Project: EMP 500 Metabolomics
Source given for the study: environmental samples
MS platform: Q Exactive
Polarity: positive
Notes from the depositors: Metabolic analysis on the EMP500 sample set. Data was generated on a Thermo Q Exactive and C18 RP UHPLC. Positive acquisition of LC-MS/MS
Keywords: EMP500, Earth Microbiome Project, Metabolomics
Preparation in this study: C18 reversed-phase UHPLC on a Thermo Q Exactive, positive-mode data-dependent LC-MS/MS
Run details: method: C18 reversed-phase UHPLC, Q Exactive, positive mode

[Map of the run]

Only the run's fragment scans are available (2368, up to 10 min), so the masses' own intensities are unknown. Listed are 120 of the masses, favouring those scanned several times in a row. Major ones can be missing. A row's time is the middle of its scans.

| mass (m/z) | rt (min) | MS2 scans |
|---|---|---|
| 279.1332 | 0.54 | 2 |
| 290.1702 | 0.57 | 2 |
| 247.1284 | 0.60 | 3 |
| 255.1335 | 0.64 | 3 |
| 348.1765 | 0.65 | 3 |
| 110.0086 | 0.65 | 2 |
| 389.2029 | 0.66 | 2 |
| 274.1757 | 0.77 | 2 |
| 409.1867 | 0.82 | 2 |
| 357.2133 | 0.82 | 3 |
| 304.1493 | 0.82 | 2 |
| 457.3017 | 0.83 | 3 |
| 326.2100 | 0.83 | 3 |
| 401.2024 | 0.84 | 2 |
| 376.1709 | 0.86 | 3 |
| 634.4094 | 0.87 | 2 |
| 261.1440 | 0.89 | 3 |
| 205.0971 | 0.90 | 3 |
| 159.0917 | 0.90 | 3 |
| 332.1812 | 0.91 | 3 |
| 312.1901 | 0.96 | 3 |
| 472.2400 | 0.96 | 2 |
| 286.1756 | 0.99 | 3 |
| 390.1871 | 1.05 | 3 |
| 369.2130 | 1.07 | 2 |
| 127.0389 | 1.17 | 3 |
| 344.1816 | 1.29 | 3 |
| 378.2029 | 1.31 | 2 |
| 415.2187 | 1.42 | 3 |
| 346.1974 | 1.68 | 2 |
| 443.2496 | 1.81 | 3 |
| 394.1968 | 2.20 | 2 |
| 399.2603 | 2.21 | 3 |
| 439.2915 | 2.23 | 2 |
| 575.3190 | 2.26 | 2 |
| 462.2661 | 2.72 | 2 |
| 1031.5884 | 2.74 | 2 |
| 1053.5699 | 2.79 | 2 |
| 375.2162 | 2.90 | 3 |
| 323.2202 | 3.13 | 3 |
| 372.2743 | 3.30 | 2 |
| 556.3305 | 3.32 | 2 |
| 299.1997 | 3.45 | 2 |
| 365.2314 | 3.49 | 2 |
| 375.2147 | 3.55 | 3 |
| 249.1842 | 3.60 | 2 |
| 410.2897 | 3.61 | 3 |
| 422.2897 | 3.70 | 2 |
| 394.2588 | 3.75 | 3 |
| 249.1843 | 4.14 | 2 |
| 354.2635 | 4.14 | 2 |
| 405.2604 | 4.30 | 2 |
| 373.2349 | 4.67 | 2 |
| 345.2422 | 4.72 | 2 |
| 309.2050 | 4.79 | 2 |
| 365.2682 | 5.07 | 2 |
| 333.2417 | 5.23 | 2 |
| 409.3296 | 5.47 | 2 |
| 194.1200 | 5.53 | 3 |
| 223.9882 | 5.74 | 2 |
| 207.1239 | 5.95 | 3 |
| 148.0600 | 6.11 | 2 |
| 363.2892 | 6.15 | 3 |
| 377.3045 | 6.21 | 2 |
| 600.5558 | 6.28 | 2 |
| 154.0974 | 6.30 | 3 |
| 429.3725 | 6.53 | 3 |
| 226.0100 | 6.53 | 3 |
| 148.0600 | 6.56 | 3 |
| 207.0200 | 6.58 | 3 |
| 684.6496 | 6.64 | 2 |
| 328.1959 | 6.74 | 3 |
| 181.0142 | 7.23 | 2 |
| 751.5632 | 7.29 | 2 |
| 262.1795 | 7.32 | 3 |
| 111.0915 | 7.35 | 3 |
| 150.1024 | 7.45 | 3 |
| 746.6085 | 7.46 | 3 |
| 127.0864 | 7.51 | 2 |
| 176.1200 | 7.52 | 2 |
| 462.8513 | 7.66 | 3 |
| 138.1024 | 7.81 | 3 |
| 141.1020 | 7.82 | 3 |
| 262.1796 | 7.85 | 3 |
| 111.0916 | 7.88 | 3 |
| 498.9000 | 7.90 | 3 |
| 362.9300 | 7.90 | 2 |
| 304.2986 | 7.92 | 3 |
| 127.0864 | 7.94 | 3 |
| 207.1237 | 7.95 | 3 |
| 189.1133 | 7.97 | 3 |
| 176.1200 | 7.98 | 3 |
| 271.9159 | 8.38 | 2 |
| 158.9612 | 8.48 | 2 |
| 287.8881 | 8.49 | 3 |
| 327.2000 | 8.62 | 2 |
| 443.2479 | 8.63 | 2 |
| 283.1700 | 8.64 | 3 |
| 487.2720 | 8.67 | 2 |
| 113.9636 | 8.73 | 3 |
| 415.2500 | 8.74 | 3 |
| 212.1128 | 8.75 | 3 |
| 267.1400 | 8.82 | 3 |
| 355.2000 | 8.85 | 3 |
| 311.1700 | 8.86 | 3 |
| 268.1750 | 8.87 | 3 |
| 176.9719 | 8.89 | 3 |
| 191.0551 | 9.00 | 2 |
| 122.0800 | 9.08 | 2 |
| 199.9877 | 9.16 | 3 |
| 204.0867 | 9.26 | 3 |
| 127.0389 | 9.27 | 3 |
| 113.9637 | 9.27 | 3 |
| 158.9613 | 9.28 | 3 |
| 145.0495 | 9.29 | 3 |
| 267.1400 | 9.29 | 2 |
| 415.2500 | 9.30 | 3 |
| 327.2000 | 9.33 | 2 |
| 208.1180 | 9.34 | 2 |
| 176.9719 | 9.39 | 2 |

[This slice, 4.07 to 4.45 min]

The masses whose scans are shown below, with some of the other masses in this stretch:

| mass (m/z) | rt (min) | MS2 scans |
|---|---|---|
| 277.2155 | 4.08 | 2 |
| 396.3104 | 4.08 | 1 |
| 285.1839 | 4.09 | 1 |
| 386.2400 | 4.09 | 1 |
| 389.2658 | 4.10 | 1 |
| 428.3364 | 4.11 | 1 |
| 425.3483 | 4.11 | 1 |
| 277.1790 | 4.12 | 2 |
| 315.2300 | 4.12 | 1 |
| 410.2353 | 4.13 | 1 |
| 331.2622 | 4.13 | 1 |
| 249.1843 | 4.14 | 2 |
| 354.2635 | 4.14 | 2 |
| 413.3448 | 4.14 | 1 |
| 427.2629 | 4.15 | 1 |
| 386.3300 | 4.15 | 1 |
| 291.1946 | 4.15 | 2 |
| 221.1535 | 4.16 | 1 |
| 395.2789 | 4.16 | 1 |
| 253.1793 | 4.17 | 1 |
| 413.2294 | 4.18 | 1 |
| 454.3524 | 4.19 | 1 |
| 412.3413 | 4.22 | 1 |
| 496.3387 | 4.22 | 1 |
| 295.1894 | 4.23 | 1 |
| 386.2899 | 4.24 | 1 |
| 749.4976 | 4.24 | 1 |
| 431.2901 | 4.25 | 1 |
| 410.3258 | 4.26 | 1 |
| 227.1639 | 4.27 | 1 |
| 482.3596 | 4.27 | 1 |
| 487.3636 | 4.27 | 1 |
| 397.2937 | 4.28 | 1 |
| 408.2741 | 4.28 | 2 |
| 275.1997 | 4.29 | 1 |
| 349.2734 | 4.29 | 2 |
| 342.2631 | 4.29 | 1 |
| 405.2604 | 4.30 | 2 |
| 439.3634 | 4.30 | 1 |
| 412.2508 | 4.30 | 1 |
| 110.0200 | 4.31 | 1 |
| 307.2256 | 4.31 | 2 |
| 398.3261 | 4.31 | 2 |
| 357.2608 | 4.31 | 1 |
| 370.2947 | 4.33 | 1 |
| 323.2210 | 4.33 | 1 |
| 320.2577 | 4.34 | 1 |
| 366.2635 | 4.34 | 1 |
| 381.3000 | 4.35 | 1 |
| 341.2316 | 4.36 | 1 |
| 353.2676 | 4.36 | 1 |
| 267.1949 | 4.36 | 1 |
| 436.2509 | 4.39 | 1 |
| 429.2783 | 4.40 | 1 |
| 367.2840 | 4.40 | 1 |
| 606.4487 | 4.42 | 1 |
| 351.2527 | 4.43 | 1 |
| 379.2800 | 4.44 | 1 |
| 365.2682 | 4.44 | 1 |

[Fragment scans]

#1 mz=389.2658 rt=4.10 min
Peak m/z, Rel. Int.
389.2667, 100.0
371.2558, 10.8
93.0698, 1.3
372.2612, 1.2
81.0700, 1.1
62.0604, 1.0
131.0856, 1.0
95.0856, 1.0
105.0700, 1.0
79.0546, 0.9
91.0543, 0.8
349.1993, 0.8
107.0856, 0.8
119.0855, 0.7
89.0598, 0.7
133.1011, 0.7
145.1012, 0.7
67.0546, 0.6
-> Likely formula C22H38O4 ([M+Na]+, ion C22H38NaO4+). Estimated probability 0.94.
Chance of each structure for C22H38O4 [M+Na]+: C=CC(O)(CC=CC1C(O)CC(=O)C1CCCCCCCO)CCCC: 0.14; CCCCCC(O)C=CC1C(CCCCCCC(=O)O)=C(CC)CC1O: 0.07; 7-[2-(3-hydroxydec-1-enyl)-5-oxocyclopentyl]heptanoic acid, CCCCCCCC(O)C=CC1CCC(=O)C1CCCCCCC(=O)O: 0.06; CCCCC(C)(O)CC=CC1C(O)CC(=O)C1CCCCCCC(C)=O: 0.04; CCC1CC(C)(C(O)C=CC2C(O)CC(=O)C2CCCCCCCO)C1: 0.03; other: 0.66
Assigned peaks: m/z 67.0546 C5H7+; m/z 79.0546 C6H7+; m/z 81.0700 C6H9+; m/z 91.0543 C7H7+; m/z 93.0698 C7H9+; m/z 95.0856 C7H11+; m/z 105.0700 C8H9+; m/z 107.0856 C8H11+; m/z 119.0855 C9H11+; m/z 131.0856 C10H11+; m/z 133.1011 C10H13+; m/z 145.1012 C11H13+; m/z 371.2558 C22H36NaO3+; m/z 389.2667 precursor

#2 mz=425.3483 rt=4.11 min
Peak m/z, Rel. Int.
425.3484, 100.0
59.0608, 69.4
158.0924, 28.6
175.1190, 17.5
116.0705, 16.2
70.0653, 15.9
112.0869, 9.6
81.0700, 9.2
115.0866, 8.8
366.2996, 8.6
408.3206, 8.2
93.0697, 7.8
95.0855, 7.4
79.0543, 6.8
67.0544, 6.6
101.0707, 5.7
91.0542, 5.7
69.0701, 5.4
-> Likely the lipid FA 17:1 amide of arginine (C23H44N4O3, [M+H]+). Estimated probability 0.84.
Assigned peaks: m/z 59.0608 C2H7N2+; m/z 67.0544 C5H7+; m/z 69.0701 C5H9+; m/z 70.0653 C4H8N+; m/z 79.0543 C6H7+; m/z 81.0700 C6H9+; m/z 91.0542 C7H7+; m/z 93.0697 C7H9+; m/z 95.0855 C7H11+; m/z 101.0707 C4H9N2O+; m/z 112.0869 C5H10N3+; m/z 115.0866 C5H11N2O+; m/z 116.0705 C5H10NO2+; m/z 158.0924 C6H12N3O2+; m/z 175.1190 C6H15N4O2+; m/z 366.2996 C22H40NO3+; m/z 408.3206 C23H42N3O3+; m/z 425.3484 precursor

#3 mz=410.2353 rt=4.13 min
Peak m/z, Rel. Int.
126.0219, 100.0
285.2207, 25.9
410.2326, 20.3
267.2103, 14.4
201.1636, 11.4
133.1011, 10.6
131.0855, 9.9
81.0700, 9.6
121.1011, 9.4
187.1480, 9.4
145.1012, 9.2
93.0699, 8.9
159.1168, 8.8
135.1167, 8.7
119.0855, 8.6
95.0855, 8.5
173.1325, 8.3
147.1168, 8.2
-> FA 20:5 amide of taurine, C22H35NO4S, [M+H]+ (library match). The chain is known only by its carbons and double bonds. Compound class: N-acyl amide.
Assigned peaks: m/z 81.0700 C6H9+; m/z 93.0699 C7H9+; m/z 95.0855 C7H11+; m/z 119.0855 C9H11+; m/z 121.1011 C9H13+; m/z 126.0219 C2H8NO3S+; m/z 131.0855 C10H11+; m/z 133.1011 C10H13+; m/z 135.1167 C10H15+; m/z 145.1012 C11H13+; m/z 147.1168 C11H15+; m/z 159.1168 C12H15+; m/z 173.1325 C13H17+; m/z 187.1480 C14H19+; m/z 201.1636 C15H21+; m/z 267.2103 C20H27+; m/z 285.2207 C20H29O+; m/z 410.2326 precursor

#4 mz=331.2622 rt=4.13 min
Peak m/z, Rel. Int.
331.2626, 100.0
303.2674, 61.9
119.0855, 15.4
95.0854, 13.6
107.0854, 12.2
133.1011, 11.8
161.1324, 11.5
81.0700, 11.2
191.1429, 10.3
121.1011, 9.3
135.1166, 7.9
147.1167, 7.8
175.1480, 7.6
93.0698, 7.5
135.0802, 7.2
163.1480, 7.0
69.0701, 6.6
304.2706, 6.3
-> Ion formula C22H35O2+; adduct and structure open. Estimated probability 1.00.
Assigned peaks: m/z 69.0701 C5H9+; m/z 81.0700 C6H9+; m/z 93.0698 C7H9+; m/z 95.0854 C7H11+; m/z 107.0854 C8H11+; m/z 119.0855 C9H11+; m/z 121.1011 C9H13+; m/z 133.1011 C10H13+; m/z 135.0802 C9H11O+; m/z 135.1166 C10H15+; m/z 147.1167 C11H15+; m/z 161.1324 C12H17+; m/z 163.1480 C12H19+; m/z 175.1480 C13H19+; m/z 191.1429 C13H19O+; m/z 303.2674 C21H35O+; m/z 331.2626 precursor

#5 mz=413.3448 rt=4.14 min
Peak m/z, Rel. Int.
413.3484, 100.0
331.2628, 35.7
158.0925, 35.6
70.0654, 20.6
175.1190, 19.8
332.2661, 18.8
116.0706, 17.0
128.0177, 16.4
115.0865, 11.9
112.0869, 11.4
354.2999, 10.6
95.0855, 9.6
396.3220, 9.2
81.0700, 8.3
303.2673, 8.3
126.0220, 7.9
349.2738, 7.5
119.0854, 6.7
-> Ion formula probably C24H46NO4+. What was isolated is the M+1 isotope of that ion. Estimated probability 0.78.

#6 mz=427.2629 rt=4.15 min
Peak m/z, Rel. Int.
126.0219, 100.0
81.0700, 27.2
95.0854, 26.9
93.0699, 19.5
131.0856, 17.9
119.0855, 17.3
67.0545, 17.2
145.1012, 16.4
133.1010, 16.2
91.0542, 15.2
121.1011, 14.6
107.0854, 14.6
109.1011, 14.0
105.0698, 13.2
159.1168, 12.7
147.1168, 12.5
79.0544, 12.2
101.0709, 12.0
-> Elutes with scan 3, and the two masses fit one molecule, C22H35NO4S, as [M+H]+ there and [M+NH4]+ here. Going by this scan only: Low-mass fragments fit 159.1168 C12H15+, 147.1168 C11H15+, 145.1012 C11H13+, 133.1010 C10H13+, 131.0856 C10H11+, 121.1011 C9H13+, 119.0855 C9H11+, 109.1011 C8H13+, 107.0854 C8H11+, 105.0698 C8H9+, 101.0709 C4H9N2O+, 95.0854 C7H11+, 93.0699 C7H9+, 91.0542 C7H7+, 81.0700 C6H9+, 79.0544 C6H7+, 67.0545 C5H7+. Candidate ion formulas, none certain: C22H39N2O4S+, score 0.16. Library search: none.

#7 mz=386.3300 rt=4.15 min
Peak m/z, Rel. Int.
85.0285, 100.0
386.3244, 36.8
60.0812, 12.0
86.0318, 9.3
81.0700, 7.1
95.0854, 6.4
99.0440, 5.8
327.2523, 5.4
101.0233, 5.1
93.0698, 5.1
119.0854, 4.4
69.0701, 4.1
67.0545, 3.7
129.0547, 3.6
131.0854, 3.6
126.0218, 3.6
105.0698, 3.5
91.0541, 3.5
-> Low-mass fragments fit 101.0233 C4H5O3+, 99.0440 C5H7O2+, 95.0854 C7H11+, 93.0698 C7H9+, 85.0285 C4H5O2+, 81.0700 C6H9+, 60.0812 C3H10N+. No formula scored well. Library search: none.

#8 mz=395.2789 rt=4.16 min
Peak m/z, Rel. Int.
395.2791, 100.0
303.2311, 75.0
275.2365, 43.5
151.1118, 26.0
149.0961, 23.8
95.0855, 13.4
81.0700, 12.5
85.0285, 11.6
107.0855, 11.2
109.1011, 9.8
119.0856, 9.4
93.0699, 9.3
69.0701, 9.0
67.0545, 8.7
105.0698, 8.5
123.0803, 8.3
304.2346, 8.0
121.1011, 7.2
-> Likely formula C23H38O5 ([M+H]+, ion C23H39O5+). Estimated probability 0.72.
Assigned peaks: m/z 67.0545 C5H7+; m/z 69.0701 C5H9+; m/z 81.0700 C6H9+; m/z 85.0285 C4H5O2+; m/z 93.0699 C7H9+; m/z 95.0855 C7H11+; m/z 105.0698 C8H9+; m/z 107.0855 C8H11+; m/z 109.1011 C8H13+; m/z 119.0856 C9H11+; m/z 121.1011 C9H13+; m/z 123.0803 C8H11O+; m/z 149.0961 C10H13O+; m/z 151.1118 C10H15O+; m/z 275.2365 C19H31O+; m/z 303.2311 C20H31O2+; m/z 395.2791 precursor

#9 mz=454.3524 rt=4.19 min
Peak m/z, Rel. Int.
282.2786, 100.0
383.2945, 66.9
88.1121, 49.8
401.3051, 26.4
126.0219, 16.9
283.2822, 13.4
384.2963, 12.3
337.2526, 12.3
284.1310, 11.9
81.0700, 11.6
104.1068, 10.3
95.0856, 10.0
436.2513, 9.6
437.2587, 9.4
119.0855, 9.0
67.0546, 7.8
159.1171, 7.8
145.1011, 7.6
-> Ion formula probably C26H48NO5+. Estimated probability 0.77. Class: Steroids and steroid derivatives.
Assigned peaks: m/z 67.0546 C5H7+; m/z 81.0700 C6H9+; m/z 95.0856 C7H11+; m/z 119.0855 C9H11+; m/z 145.1011 C11H13+; m/z 159.1171 C12H15+; m/z 282.2786 C18H36NO+; m/z 337.2526 C24H33O+; m/z 383.2945 C26H39O2+; m/z 401.3051 C26H41O3+

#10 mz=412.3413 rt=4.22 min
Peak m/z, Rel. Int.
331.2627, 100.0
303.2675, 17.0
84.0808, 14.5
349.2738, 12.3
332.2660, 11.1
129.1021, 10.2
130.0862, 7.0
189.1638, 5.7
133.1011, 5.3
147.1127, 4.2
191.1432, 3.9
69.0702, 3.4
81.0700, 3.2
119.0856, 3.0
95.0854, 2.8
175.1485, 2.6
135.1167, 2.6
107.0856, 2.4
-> Likely formula C24H42O4 ([M+NH4]+, ion C24H46NO4+). Estimated probability 0.93.
Assigned peaks: m/z 133.1011 C10H13+; m/z 189.1638 C14H21+; m/z 303.2675 C21H35O+; m/z 331.2627 C22H35O2+; m/z 349.2738 C22H37O3+

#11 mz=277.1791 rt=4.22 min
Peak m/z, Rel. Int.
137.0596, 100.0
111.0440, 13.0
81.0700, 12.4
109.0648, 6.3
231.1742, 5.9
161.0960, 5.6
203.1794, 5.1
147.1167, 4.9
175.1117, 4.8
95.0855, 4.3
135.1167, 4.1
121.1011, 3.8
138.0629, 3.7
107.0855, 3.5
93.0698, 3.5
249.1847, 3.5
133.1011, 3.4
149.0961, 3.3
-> Ion formula C17H25O3+; adduct and structure open. Estimated probability 1.00.
Assigned peaks: m/z 81.0700 C6H9+; m/z 95.0855 C7H11+; m/z 109.0648 C7H9O+; m/z 111.0440 C6H7O2+; m/z 135.1167 C10H15+; m/z 137.0596 C8H9O2+; m/z 147.1167 C11H15+; m/z 161.0960 C11H13O+; m/z 175.1117 C12H15O+; m/z 203.1794 C15H23+; m/z 231.1742 C16H23O+

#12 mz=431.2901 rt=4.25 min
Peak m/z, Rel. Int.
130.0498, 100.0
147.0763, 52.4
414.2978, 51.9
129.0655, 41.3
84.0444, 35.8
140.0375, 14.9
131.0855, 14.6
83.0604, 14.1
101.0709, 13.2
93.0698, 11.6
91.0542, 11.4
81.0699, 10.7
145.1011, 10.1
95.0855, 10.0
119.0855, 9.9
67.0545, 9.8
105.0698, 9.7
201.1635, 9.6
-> Likely formula C25H38N2O4 ([M+H]+, ion C25H39N2O4+). Estimated probability 0.97. Class: Carboxylic acids and derivatives.
Assigned peaks: m/z 67.0545 C5H7+; m/z 81.0699 C6H9+; m/z 83.0604 C4H7N2+; m/z 84.0444 C4H6NO+; m/z 91.0542 C7H7+; m/z 93.0698 C7H9+; m/z 95.0855 C7H11+; m/z 101.0709 C4H9N2O+; m/z 105.0698 C8H9+; m/z 119.0855 C9H11+; m/z 129.0655 C5H9N2O2+; m/z 130.0498 C5H8NO3+; m/z 131.0855 C10H11+; m/z 145.1011 C11H13+; m/z 147.0763 C5H11N2O3+; m/z 201.1635 C15H21+

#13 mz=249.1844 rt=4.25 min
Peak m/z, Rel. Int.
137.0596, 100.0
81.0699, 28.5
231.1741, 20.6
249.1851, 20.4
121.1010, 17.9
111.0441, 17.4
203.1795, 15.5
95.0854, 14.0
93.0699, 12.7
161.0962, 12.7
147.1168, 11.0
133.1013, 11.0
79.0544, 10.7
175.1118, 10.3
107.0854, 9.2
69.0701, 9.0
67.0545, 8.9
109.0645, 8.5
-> Ion formula C16H25O2+; adduct and structure open. Estimated probability 0.99.
Assigned peaks: m/z 67.0545 C5H7+; m/z 69.0701 C5H9+; m/z 79.0544 C6H7+; m/z 81.0699 C6H9+; m/z 93.0699 C7H9+; m/z 95.0854 C7H11+; m/z 107.0854 C8H11+; m/z 109.0645 C7H9O+; m/z 111.0441 C6H7O2+; m/z 121.1010 C9H13+; m/z 133.1013 C10H13+; m/z 137.0596 C8H9O2+; m/z 147.1168 C11H15+; m/z 161.0962 C11H13O+; m/z 175.1118 C12H15O+; m/z 203.1795 C15H23+; m/z 231.1741 C16H23O+; m/z 249.1851 precursor

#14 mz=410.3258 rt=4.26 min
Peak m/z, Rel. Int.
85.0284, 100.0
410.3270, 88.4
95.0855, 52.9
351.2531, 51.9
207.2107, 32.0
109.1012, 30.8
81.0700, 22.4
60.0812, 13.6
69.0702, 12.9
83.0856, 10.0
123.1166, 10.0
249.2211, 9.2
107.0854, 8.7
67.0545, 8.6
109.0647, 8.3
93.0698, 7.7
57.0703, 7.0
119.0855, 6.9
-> Lipid: CAR 17:2 (C24H43NO4, [M+H]+).
Assigned peaks: m/z 57.0703 C4H9+; m/z 60.0812 C3H10N+; m/z 67.0545 C5H7+; m/z 69.0702 C5H9+; m/z 81.0700 C6H9+; m/z 83.0856 C6H11+; m/z 85.0284 C4H5O2+; m/z 93.0698 C7H9+; m/z 95.0855 C7H11+; m/z 107.0854 C8H11+; m/z 109.0647 C7H9O+; m/z 109.1012 C8H13+; m/z 119.0855 C9H11+; m/z 123.1166 C9H15+; m/z 207.2107 C15H27+; m/z 249.2211 C17H29O+; m/z 351.2531 C21H35O4+; m/z 410.3270 precursor

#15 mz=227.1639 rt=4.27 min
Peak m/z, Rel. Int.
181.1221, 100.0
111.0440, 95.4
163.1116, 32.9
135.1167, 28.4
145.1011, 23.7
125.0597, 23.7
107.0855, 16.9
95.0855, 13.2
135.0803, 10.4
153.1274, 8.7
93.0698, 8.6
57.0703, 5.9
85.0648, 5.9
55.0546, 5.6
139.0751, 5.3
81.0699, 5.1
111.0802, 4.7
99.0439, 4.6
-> Ion formula C13H23O3+; adduct and structure open. Estimated probability 0.99.
Assigned peaks: m/z 55.0546 C4H7+; m/z 57.0703 C4H9+; m/z 81.0699 C6H9+; m/z 85.0648 C5H9O+; m/z 93.0698 C7H9+; m/z 95.0855 C7H11+; m/z 99.0439 C5H7O2+; m/z 107.0855 C8H11+; m/z 111.0440 C6H7O2+; m/z 111.0802 C7H11O+; m/z 125.0597 C7H9O2+; m/z 135.1167 C10H15+; m/z 139.0751 C8H11O2+; m/z 145.1011 C11H13+; m/z 153.1274 C10H17O+; m/z 163.1116 C11H15O+; m/z 181.1221 C11H17O2+

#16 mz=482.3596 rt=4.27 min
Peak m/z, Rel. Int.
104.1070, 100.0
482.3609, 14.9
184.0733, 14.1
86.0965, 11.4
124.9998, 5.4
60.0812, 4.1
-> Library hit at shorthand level: LPC O-16:0 | C24H52NO6P | [M+H]+. The spectrum gives chain length, not branching or attachment site. Class: ether lysophosphatidylcholine.
Assigned peaks: m/z 60.0812 C3H10N+; m/z 86.0965 C5H12N+; m/z 104.1070 C5H14NO+; m/z 124.9998 C2H6O4P+; m/z 184.0733 C5H15NO4P+; m/z 482.3609 precursor

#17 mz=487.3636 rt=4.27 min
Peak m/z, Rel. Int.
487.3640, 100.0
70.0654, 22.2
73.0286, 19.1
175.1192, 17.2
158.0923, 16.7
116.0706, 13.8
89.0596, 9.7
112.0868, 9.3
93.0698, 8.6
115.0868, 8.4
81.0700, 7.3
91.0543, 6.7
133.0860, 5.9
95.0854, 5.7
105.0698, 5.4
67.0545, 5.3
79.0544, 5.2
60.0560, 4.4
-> Likely formula C28H46N4O3 ([M+H]+, ion C28H47N4O3+). A better scan would help confirm this. Estimated probability 0.80.
Assigned peaks: m/z 67.0545 C5H7+; m/z 70.0654 C4H8N+; m/z 73.0286 C3H5O2+; m/z 79.0544 C6H7+; m/z 81.0700 C6H9+; m/z 91.0543 C7H7+; m/z 93.0698 C7H9+; m/z 95.0854 C7H11+; m/z 105.0698 C8H9+; m/z 112.0868 C5H10N3+; m/z 115.0868 C5H11N2O+; m/z 116.0706 C5H10NO2+; m/z 158.0923 C6H12N3O2+; m/z 175.1192 C6H15N4O2+; m/z 487.3640 precursor

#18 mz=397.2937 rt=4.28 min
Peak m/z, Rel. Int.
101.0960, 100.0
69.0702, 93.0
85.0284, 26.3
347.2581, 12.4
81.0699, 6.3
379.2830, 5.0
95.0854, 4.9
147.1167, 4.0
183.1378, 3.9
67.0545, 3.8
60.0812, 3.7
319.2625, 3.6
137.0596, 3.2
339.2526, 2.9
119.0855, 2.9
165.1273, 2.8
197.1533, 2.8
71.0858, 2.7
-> Likely formula C23H40O5 ([M+H]+, ion C23H41O5+). Estimated probability 0.79.
Assigned peaks: m/z 69.0702 C5H9+; m/z 81.0699 C6H9+; m/z 85.0284 C4H5O2+; m/z 95.0854 C7H11+; m/z 101.0960 C6H13O+; m/z 147.1167 C11H15+; m/z 347.2581 C22H35O3+; m/z 379.2830 C23H39O4+

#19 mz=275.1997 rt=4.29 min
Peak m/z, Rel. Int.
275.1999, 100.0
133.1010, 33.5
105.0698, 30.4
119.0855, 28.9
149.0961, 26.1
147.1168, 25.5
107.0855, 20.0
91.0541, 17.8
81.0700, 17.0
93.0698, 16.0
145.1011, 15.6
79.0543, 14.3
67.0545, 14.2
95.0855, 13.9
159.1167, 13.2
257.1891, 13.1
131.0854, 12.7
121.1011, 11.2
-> Ion formula C18H27O2+; adduct and structure open. Estimated probability 1.00. Class: Fatty Acyls.
Assigned peaks: m/z 67.0545 C5H7+; m/z 79.0543 C6H7+; m/z 81.0700 C6H9+; m/z 91.0541 C7H7+; m/z 93.0698 C7H9+; m/z 95.0855 C7H11+; m/z 105.0698 C8H9+; m/z 107.0855 C8H11+; m/z 119.0855 C9H11+; m/z 121.1011 C9H13+; m/z 131.0854 C10H11+; m/z 133.1010 C10H13+; m/z 145.1011 C11H13+; m/z 147.1168 C11H15+; m/z 149.0961 C10H13O+; m/z 159.1167 C12H15+; m/z 257.1891 C18H25O+; m/z 275.1999 precursor

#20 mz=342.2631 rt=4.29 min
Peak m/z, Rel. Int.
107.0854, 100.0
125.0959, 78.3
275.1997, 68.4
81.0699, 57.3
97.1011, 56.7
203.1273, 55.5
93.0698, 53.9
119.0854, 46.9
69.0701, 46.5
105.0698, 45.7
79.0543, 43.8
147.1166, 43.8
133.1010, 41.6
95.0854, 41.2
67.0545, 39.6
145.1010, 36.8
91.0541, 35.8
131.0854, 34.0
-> Ion formula C19H36NO4+; adduct and structure open. Estimated probability 0.99.
Assigned peaks: m/z 67.0545 C5H7+; m/z 69.0701 C5H9+; m/z 79.0543 C6H7+; m/z 81.0699 C6H9+; m/z 91.0541 C7H7+; m/z 93.0698 C7H9+; m/z 95.0854 C7H11+; m/z 97.1011 C7H13+; m/z 105.0698 C8H9+; m/z 107.0854 C8H11+; m/z 119.0854 C9H11+; m/z 125.0959 C8H13O+; m/z 131.0854 C10H11+; m/z 133.1010 C10H13+; m/z 145.1010 C11H13+; m/z 147.1166 C11H15+; m/z 203.1273 C10H19O4+; m/z 275.1997 C18H27O2+

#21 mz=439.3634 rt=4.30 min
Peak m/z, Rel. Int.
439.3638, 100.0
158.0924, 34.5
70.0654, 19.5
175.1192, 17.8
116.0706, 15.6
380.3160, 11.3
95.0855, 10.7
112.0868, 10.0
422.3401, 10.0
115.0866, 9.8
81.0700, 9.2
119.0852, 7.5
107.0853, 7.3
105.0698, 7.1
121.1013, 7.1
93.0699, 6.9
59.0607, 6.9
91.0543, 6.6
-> A weak lead: FA 18:1 amide of arginine, C24H46N4O3, [M+H]+. Estimated probability 0.50.
Assigned peaks: m/z 59.0607 C2H7N2+; m/z 70.0654 C4H8N+; m/z 81.0700 C6H9+; m/z 91.0543 C7H7+; m/z 93.0699 C7H9+; m/z 95.0855 C7H11+; m/z 105.0698 C8H9+; m/z 107.0853 C8H11+; m/z 112.0868 C5H10N3+; m/z 115.0866 C5H11N2O+; m/z 116.0706 C5H10NO2+; m/z 119.0852 C9H11+; m/z 121.1013 C9H13+; m/z 158.0924 C6H12N3O2+; m/z 175.1192 C6H15N4O2+; m/z 380.3160 C23H42NO3+; m/z 439.3638 precursor

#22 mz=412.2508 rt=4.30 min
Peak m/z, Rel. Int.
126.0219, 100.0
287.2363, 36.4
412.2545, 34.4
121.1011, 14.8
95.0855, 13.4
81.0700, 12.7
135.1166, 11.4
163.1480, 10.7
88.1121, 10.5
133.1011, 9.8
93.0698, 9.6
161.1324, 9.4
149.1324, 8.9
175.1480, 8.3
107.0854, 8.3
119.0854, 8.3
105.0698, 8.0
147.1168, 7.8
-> Lipid FA 20:4 amide of taurine (C22H37NO4S, [M+H]+), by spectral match. Double-bond position and branching are not determined. Belongs to N-acyl amide.
Assigned peaks: m/z 81.0700 C6H9+; m/z 93.0698 C7H9+; m/z 95.0855 C7H11+; m/z 105.0698 C8H9+; m/z 107.0854 C8H11+; m/z 119.0854 C9H11+; m/z 121.1011 C9H13+; m/z 126.0219 C2H8NO3S+; m/z 133.1011 C10H13+; m/z 135.1166 C10H15+; m/z 147.1168 C11H15+; m/z 149.1324 C11H17+; m/z 161.1324 C12H17+; m/z 163.1480 C12H19+; m/z 175.1480 C13H19+; m/z 287.2363 C20H31O+; m/z 412.2545 precursor

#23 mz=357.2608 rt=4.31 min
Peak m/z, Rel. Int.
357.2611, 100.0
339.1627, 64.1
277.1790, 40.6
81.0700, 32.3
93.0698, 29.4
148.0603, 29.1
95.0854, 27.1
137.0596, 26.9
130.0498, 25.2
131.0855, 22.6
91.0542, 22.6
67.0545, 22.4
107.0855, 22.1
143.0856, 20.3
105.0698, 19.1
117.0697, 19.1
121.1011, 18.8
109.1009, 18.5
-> Ion formula C18H38NaO5+; adduct and structure open. Estimated probability 0.95. Class: Organooxygen compounds. This ion alone may not settle the call.
Assigned peaks: m/z 67.0545 C5H7+; m/z 81.0700 C6H9+; m/z 91.0542 C7H7+; m/z 93.0698 C7H9+; m/z 95.0854 C7H11+; m/z 105.0698 C8H9+; m/z 107.0855 C8H11+; m/z 109.1009 C8H13+; m/z 117.0697 C9H9+; m/z 121.1011 C9H13+; m/z 131.0855 C10H11+; m/z 357.2611 precursor

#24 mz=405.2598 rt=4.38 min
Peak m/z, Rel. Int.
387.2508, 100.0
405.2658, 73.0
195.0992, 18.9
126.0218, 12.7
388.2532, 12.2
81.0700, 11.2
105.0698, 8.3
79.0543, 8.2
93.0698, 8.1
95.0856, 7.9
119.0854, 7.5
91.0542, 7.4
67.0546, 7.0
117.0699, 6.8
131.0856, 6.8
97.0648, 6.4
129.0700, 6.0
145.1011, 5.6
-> Losses from the precursor: H2O to 387.2508. Candidate ion formulas, none certain: C19H37N2O7+, score 0.56. Top candidate: [M+H]+ of C19H36N2O7. If C19H37N2O7+: peaks explained: 387.2508 C19H35N2O6+, 145.1011 C11H13+, 131.0856 C10H11+, 129.0700 C10H9+, 119.0854 C9H11+, 117.0699 C9H9+, 105.0698 C8H9+, 97.0648 C6H9O+, 95.0856 C7H11+, 93.0698 C7H9+, 91.0542 C7H7+, 81.0700 C6H9+, 79.0543 C6H7+, 67.0546 C5H7+. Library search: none. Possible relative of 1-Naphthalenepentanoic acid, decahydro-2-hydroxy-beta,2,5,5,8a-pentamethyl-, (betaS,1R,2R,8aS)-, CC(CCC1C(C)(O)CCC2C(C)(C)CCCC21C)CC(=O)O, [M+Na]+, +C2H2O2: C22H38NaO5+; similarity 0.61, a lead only.

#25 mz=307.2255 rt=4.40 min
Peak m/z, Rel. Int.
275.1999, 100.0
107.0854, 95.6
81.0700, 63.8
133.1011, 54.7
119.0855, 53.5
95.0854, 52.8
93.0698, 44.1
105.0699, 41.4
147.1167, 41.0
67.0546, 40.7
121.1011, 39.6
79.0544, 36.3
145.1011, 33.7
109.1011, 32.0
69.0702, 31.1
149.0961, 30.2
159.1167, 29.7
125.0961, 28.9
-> Ion formula C19H31O3+; adduct and structure open. Estimated probability 1.00.
Chance of each structure for C19H30O3 [M+H]+: CCC=CCC1C(=O)C=CC1CCCCCCCC(=O)OC: 0.10; other: 0.90
Assigned peaks: m/z 67.0546 C5H7+; m/z 69.0702 C5H9+; m/z 79.0544 C6H7+; m/z 81.0700 C6H9+; m/z 93.0698 C7H9+; m/z 95.0854 C7H11+; m/z 105.0699 C8H9+; m/z 107.0854 C8H11+; m/z 109.1011 C8H13+; m/z 119.0855 C9H11+; m/z 121.1011 C9H13+; m/z 125.0961 C8H13O+; m/z 133.1011 C10H13+; m/z 145.1011 C11H13+; m/z 147.1167 C11H15+; m/z 149.0961 C10H13O+; m/z 159.1167 C12H15+; m/z 275.1999 C18H27O2+

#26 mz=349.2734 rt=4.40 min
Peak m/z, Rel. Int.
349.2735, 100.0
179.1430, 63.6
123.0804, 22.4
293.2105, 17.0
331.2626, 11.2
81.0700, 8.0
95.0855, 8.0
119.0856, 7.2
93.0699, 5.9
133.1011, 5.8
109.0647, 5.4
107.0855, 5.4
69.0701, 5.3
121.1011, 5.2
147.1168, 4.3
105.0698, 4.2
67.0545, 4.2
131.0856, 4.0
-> Level 3: related to FA 18:3;O, with +C4H6 (+54.0470 Da). Likely C22H36O3, observed as [M+H]+. The link is tentative.
Assigned peaks: m/z 67.0545 C5H7+; m/z 69.0701 C5H9+; m/z 81.0700 C6H9+; m/z 93.0699 C7H9+; m/z 95.0855 C7H11+; m/z 105.0698 C8H9+; m/z 107.0855 C8H11+; m/z 109.0647 C7H9O+; m/z 119.0856 C9H11+; m/z 121.1011 C9H13+; m/z 131.0856 C10H11+; m/z 133.1011 C10H13+; m/z 147.1168 C11H15+; m/z 179.1430 C12H19O+; m/z 331.2626 C22H35O2+; m/z 349.2735 precursor

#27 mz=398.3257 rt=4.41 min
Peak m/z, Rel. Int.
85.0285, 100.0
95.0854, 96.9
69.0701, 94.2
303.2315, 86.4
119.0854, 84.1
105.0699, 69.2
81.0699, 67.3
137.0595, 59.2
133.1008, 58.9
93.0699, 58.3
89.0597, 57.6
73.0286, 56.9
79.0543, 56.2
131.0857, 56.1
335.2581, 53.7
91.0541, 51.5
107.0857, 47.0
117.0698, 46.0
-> Ion formula probably C23H44NO4+. Estimated probability 0.64.
Assigned peaks: m/z 69.0701 C5H9+; m/z 73.0286 C3H5O2+; m/z 79.0543 C6H7+; m/z 81.0699 C6H9+; m/z 85.0285 C4H5O2+; m/z 91.0541 C7H7+; m/z 93.0699 C7H9+; m/z 95.0854 C7H11+; m/z 105.0699 C8H9+; m/z 107.0857 C8H11+; m/z 117.0698 C9H9+; m/z 119.0854 C9H11+; m/z 131.0857 C10H11+; m/z 133.1008 C10H13+; m/z 137.0595 C8H9O2+; m/z 303.2315 C20H31O2+; m/z 335.2581 C21H35O3+

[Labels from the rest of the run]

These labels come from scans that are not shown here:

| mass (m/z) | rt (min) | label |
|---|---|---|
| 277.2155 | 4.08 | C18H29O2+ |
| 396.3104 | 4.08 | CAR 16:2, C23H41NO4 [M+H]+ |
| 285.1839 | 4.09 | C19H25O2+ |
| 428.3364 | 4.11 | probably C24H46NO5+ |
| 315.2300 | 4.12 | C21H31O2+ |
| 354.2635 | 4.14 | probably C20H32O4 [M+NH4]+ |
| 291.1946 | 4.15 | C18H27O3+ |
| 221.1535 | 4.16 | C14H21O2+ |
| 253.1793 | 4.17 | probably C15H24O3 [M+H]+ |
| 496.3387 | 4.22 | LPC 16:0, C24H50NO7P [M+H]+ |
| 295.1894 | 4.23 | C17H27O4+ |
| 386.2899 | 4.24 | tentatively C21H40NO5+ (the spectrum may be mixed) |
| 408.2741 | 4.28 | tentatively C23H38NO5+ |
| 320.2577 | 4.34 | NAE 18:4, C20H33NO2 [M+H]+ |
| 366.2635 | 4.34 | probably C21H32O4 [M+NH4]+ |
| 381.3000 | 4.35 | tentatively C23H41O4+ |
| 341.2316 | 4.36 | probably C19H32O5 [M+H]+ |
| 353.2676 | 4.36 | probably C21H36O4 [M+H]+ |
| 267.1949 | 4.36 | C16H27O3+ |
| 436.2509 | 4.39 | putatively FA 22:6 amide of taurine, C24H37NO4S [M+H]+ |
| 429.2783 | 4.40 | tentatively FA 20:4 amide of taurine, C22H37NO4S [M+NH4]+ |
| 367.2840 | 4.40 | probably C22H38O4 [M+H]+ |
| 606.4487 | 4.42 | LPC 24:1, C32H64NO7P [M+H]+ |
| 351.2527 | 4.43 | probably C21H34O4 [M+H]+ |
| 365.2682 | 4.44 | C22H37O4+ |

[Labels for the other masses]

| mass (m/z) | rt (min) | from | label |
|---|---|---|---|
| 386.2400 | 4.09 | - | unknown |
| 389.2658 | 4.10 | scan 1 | probably C22H38O4 [M+Na]+ |
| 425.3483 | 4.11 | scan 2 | likely FA 17:1 amide of arginine, C23H44N4O3 [M+H]+ |
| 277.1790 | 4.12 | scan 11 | C17H25O3+ |
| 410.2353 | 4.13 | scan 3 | putatively FA 20:5 amide of taurine, C22H35NO4S [M+H]+ |
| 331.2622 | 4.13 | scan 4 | C22H35O2+ |
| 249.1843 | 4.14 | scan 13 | C16H25O2+ |
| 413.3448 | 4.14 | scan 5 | perhaps an isotope peak of C24H46NO4+ |
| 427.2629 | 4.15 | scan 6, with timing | probably [M+NH4]+ of the molecule that gives 410.2353 (putatively FA 20:5 amide of taurine) |
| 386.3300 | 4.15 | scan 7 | unknown |
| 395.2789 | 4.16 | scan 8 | probably C23H38O5 [M+H]+ |
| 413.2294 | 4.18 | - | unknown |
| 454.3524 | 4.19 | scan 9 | tentatively C26H48NO5+ |
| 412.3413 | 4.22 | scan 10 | probably C24H42O4 [M+NH4]+ |
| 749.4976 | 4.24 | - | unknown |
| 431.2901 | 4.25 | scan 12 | probably C25H38N2O4 [M+H]+ |
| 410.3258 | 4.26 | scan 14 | CAR 17:2, C24H43NO4 [M+H]+ |
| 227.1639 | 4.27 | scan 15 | C13H23O3+ |
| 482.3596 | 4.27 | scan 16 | putatively LPC O-16:0, C24H52NO6P [M+H]+ |
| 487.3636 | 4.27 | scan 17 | probably C28H46N4O3 [M+H]+ |
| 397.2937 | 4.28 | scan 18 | probably C23H40O5 [M+H]+ |
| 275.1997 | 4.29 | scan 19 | C18H27O2+ |
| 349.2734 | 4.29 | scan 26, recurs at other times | probably C22H36O3 [M+H]+ (perhaps background, or a peak's tail) |
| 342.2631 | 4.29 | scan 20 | C19H36NO4+ |
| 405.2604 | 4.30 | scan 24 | unknown |
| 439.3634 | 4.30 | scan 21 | tentatively FA 18:1 amide of arginine, C24H46N4O3 [M+H]+ |
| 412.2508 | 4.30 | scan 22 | putatively FA 20:4 amide of taurine, C22H37NO4S [M+H]+ |
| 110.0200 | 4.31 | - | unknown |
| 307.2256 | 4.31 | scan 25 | C19H31O3+ |
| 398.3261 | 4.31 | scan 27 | tentatively C23H44NO4+ |
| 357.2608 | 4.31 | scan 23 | probably C18H38NaO5+ |
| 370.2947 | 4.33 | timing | probably [M+NH4]+ of the molecule that gives 353.2676 (C21H36O4) |
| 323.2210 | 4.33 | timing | probably [M+H-H2O]+ of the molecule that gives 341.2316 (C19H32O5) |
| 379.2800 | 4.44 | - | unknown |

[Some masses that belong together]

- At 4.13 min, 2 masses probably come from one molecule, putatively FA 20:5 amide of taurine (C22H35NO4S): 410.2353 [M+H]+ and 427.2629 [M+NH4]+.
- At 4.36 min, 2 masses probably come from one molecule, C19H32O5: 341.2316 [M+H]+ and 323.2210 [M+H-H2O]+.
- At 4.36 min, 2 masses probably come from one molecule, C21H36O4: 353.2676 [M+H]+ and 370.2947 [M+NH4]+.